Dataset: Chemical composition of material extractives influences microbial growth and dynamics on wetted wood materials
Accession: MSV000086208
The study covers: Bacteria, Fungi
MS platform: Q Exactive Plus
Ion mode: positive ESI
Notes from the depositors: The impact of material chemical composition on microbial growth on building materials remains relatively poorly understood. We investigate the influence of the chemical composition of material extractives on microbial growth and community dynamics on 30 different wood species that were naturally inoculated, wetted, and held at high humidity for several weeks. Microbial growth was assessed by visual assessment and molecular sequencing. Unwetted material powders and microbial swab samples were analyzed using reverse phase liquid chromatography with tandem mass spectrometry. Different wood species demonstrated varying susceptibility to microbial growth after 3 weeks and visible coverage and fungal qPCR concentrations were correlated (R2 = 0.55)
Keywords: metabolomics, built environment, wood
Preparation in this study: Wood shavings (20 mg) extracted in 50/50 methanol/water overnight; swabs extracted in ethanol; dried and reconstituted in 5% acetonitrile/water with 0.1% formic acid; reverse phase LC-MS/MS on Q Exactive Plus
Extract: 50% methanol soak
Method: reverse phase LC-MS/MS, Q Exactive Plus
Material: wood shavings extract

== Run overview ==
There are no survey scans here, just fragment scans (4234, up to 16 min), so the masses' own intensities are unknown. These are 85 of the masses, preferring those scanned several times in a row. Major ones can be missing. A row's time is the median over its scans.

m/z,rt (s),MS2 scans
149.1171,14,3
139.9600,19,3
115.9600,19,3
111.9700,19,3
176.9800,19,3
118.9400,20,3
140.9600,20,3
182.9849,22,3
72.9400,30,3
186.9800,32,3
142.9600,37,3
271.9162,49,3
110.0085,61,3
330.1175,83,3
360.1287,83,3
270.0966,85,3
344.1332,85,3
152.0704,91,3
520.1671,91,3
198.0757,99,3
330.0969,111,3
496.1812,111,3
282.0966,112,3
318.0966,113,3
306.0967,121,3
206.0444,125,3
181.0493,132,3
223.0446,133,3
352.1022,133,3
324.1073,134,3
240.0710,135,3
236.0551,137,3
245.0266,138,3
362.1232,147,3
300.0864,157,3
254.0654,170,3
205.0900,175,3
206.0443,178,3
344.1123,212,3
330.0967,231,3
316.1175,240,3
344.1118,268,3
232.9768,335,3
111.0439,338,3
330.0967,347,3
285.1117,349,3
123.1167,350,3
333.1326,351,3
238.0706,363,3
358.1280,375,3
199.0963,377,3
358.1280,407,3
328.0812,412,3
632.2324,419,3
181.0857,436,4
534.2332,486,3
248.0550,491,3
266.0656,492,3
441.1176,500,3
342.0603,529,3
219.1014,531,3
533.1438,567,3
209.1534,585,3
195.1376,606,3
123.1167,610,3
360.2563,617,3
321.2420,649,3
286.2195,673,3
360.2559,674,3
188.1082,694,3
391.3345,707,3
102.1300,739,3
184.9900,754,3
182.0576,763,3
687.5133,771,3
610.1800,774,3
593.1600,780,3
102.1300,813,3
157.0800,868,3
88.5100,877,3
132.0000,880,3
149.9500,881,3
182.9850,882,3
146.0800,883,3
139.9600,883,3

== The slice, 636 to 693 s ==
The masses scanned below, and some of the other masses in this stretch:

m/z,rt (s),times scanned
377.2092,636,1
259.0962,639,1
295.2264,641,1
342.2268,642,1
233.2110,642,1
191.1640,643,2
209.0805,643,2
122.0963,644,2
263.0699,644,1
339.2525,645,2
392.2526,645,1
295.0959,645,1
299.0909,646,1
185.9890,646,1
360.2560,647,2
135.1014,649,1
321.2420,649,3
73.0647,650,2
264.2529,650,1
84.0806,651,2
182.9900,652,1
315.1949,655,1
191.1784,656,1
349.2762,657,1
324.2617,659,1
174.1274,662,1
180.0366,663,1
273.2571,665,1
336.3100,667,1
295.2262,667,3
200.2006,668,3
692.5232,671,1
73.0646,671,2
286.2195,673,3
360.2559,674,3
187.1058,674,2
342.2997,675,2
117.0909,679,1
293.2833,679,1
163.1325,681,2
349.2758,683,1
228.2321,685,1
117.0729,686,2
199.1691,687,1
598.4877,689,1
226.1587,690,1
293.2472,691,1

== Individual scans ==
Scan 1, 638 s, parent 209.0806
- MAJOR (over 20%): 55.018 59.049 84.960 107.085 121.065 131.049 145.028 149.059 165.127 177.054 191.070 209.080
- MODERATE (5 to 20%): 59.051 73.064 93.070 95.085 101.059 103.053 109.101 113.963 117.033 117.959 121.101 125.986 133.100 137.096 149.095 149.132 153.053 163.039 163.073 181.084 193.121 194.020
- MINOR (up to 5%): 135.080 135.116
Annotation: The ion is C11H13O4+. Class: Phenols.
Peak assignments:
- m/z 55.018 C3H3O+
- m/z 59.049 C3H7O+
- m/z 73.064 C4H9O+
- m/z 93.070 C7H9+
- m/z 95.085 C7H11+
- m/z 101.059 C5H9O2+
- m/z 103.053 C8H7+
- m/z 107.085 C8H11+
- m/z 109.101 C8H13+ loss of C3O4
- m/z 117.033 C8H5O+ loss of C3H8O3
- m/z 121.065 C8H9O+ loss of C3H4O3
- m/z 121.101 C9H13+ loss of C2O4
- m/z 131.049 C9H7O+ loss of C2H6O3
- m/z 135.080 C9H11O+ loss of C2H2O3
- m/z 137.096 C9H13O+ loss of C2O3
- m/z 145.028 C9H5O2+
- m/z 149.059 C9H9O2+ loss of C2H4O2
- m/z 163.039 C9H7O3+ loss of C2H6O
- m/z 177.054 C10H9O3+ loss of CH4O
- m/z 191.070 C11H11O3+ loss of H2O
- m/z 209.080 precursor

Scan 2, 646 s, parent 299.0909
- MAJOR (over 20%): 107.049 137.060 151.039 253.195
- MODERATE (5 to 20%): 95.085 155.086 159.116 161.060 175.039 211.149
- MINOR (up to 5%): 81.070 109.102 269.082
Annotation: [M+H]+ of C17H14O5; a weak lead is Pterocarpin methylether, COc1ccc2c(c1)OCC1c3cc4c(cc3OC21)OCO4 or something close to it. Class: Isoflavonoids.
Possible structures for C17H14O5 [M+H]+ (probability):
- Pterocarpin methylether, COc1ccc2c(c1)OCC1c3cc4c(cc3OC21)OCO4 12%
- COc1ccc2c(c1)C1COc3cc4c(cc3C1O2)OCO4 6%
- COc1ccc2c(c1)OCC1c3ccc4c(c3OC21)OCO4 4%
- none of these 78%
Peak assignments:
- m/z 81.070 C6H9+
- m/z 107.049 C7H7O+
- m/z 137.060 C8H9O2+
- m/z 151.039 C8H7O3+
- m/z 155.086 C12H11+
- m/z 161.060 C10H9O2+
- m/z 175.039 C10H7O3+
- m/z 269.082 C16H13O4+ loss of CH2O

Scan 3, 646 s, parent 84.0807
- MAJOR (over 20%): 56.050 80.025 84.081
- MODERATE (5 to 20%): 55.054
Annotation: Likely formula C5H9N ([M+H]+, ion C5H10N+).
Possible structures for C5H9N [M+H]+ (probability):
- Pentanenitrile, CCCCC#N 23%
- 2-methyl-1-azabicyclo[1.1.1]pentane, CC1C2CN1C2 12%
- 1-methyl-1-azaspiro[2.2]pentane, CN1CC12CC2 7%
- none of these 58%
Peak assignments:
- m/z 55.054 C4H7+ loss of CH3N
- m/z 56.050 C3H6N+ loss of C2H4
- m/z 84.081 precursor

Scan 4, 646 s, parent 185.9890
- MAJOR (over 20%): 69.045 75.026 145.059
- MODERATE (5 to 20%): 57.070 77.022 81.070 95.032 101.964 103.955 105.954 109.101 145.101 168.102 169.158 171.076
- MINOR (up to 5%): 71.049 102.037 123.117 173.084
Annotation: Formula: undetermined. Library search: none.

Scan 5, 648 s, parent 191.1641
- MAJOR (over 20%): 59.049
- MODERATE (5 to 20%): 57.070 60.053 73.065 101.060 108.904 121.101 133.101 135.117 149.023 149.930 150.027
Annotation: Likely formula C10H22O3 ([M+H]+, ion C10H23O3+). Class: Organooxygen compounds.
Possible structures for C10H22O3 [M+H]+ (probability):
- 1-(1-butoxypropan-2-yloxy)propan-2-ol, CCCCOCC(C)OCC(C)O 17%
- 3-(3-butoxypropoxy)propan-1-ol, CCCCOCCCOCCCO (in silico) 3%
- none of these 80%
Peak assignments:
- m/z 57.070 C4H9+
- m/z 59.049 C3H7O+
- m/z 73.065 C4H9O+
- m/z 101.060 C5H9O2+
- m/z 121.101 C9H13+

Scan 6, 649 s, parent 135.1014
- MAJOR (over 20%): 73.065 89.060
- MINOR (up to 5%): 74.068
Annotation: The ion is C6H15O3+. Class: Organooxygen compounds.
Peak assignments:
- m/z 73.065 C4H9O+ loss of C2H6O2
- m/z 89.060 C4H9O2+ loss of C2H6O

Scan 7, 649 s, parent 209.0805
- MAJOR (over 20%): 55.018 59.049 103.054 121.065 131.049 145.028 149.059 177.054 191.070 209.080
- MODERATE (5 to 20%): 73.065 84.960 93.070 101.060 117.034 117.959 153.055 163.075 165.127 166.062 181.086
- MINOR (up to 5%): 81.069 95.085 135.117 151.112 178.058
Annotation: Level 3: C11H12O4 | [M+H]+ | Sinapaldehyde or isomer | COc1cc(C=CC=O)cc(OC)c1O. Belongs to Phenols.
Peak assignments:
- m/z 55.018 C3H3O+
- m/z 93.070 C7H9+
- m/z 103.054 C8H7+
- m/z 117.034 C8H5O+ loss of C3H8O3
- m/z 121.065 C8H9O+ loss of C3H4O3
- m/z 131.049 C9H7O+ loss of C2H6O3
- m/z 145.028 C9H5O2+
- m/z 149.059 C9H9O2+ loss of C2H4O2
- m/z 153.055 C8H9O3+ loss of C3H4O
- m/z 177.054 C10H9O3+ loss of CH4O
- m/z 191.070 C11H11O3+ loss of H2O
- m/z 209.080 precursor

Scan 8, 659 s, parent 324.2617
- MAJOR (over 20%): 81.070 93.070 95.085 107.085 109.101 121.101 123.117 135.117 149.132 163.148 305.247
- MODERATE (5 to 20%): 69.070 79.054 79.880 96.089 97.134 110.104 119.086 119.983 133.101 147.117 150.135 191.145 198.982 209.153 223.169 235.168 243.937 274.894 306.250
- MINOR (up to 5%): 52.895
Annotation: By mass alone: 123.117 C9H15+, 121.101 C9H13+, 119.086 C9H11+, 109.101 C8H13+, 107.085 C8H11+, 95.085 C7H11+, 93.070 C7H9+, 81.070 C6H9+, 79.054 C6H7+, 69.070 C5H9+. Formula: undetermined. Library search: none.

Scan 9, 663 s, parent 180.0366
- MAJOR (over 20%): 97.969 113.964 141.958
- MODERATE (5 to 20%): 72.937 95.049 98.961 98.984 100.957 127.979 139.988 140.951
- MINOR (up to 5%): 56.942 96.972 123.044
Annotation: Reads as inorganic or metal-containing ion.

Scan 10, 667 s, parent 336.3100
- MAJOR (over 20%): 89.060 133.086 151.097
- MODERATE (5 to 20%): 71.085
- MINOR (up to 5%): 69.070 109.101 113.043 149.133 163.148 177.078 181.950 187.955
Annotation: Likely Triethylene Glycol Monododecyl Ether, CCCCCCCCCCCCOCCOCCOCCO or a close isomer (C18H38O4, [M+NH4]+). Class: Organooxygen compounds.
Peak assignments:
- m/z 69.070 C5H9+
- m/z 71.085 C5H11+
- m/z 109.101 C8H13+
- m/z 151.097 C6H15O4+
- m/z 163.148 C12H19+

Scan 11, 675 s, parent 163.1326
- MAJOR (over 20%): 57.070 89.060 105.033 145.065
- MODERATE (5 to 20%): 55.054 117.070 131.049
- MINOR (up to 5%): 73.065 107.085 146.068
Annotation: Likely formula C8H18O3 ([M+H]+, ion C8H19O3+). Much of the strong signal is not assigned to this ion.

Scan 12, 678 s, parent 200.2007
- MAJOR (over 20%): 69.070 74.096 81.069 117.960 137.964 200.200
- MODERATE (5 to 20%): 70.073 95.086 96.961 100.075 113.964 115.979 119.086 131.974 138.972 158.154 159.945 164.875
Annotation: Likely formula C12H25NO ([M+H]+, ion C12H26NO+).

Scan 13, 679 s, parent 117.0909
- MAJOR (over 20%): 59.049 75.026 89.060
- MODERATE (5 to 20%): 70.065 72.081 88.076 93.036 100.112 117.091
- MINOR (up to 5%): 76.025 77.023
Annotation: Best ion formula, uncertain: C6H13O2+. Another ion of the same compound would help confirm this. Much of the strong signal is not assigned to this ion.

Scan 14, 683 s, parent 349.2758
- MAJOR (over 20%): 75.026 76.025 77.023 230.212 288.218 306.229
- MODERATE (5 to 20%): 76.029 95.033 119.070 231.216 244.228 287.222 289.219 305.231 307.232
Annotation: By mass alone: 119.070 C5H11O3+, 77.023 C2H5O3+. Formula: undetermined. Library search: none.

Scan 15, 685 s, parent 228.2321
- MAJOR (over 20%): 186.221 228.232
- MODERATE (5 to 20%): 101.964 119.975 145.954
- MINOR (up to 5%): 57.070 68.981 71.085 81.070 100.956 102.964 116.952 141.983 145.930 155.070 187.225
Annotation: Likely formula C14H29NO ([M+H]+, ion C14H30NO+).

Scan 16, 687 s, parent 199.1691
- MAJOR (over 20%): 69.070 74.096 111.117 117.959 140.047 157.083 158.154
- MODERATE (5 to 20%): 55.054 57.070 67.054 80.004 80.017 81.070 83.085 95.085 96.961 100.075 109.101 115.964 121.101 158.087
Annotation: Likely formula C12H22O2 ([M+H]+, ion C12H23O2+). Much of the strong signal is not assigned to this ion.

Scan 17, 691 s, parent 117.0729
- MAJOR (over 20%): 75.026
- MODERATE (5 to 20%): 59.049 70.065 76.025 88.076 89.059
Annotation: Mass differences fit C3H6 to 75.026. Formula: undetermined. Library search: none.

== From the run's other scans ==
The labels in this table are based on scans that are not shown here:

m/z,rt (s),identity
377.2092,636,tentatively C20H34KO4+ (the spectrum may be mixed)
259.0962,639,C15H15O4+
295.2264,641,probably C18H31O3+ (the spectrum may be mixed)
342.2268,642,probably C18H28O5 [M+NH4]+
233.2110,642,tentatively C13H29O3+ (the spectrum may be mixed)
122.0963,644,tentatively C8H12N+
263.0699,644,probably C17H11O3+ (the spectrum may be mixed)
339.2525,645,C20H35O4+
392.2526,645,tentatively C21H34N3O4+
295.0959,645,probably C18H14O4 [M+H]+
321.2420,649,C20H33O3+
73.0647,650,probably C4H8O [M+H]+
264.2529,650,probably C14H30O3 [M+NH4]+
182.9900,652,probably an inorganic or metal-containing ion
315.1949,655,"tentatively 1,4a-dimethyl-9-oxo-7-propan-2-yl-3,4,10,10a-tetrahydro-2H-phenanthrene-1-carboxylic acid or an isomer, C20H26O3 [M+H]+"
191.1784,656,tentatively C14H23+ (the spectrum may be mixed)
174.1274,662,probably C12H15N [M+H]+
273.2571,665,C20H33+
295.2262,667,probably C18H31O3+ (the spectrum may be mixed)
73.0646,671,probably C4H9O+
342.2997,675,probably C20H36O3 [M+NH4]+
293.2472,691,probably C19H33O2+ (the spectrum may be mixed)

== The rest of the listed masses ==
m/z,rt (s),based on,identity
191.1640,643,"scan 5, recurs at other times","probably C10H22O3 [M+H]+ (perhaps background, or a peak's tail)"
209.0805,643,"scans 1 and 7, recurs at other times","tentatively Sinapaldehyde or an isomer, C11H12O4 [M+H]+ (perhaps background, or a peak's tail)"
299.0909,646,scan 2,"tentatively Pterocarpin methylether or an isomer, C17H14O5 [M+H]+"
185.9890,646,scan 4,no label
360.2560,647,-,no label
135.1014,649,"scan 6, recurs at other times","C6H15O3+ (perhaps background, or a peak's tail)"
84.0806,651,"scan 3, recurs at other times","probably C5H9N [M+H]+ (perhaps background, or a peak's tail)"
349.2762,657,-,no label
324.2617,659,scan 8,no label
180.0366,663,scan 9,probably an inorganic or metal-containing ion
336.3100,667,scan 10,"likely Triethylene Glycol Monododecyl Ether or an isomer, C18H38O4 [M+NH4]+, usually a lab contaminant"
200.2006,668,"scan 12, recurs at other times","probably C12H25NO [M+H]+ (perhaps background, or a peak's tail)"
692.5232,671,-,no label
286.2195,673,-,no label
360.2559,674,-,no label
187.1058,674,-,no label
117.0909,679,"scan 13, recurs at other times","tentatively C6H13O2+ (the spectrum may be mixed) (perhaps background, or a peak's tail)"
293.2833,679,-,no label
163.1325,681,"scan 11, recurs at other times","probably C8H18O3 [M+H]+ (the spectrum may be mixed) (perhaps background, or a peak's tail)"
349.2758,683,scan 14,no label
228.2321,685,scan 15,probably C14H29NO [M+H]+
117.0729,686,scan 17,no label
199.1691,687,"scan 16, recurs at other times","probably C12H22O2 [M+H]+ (the spectrum may be mixed) (perhaps background, or a peak's tail)"
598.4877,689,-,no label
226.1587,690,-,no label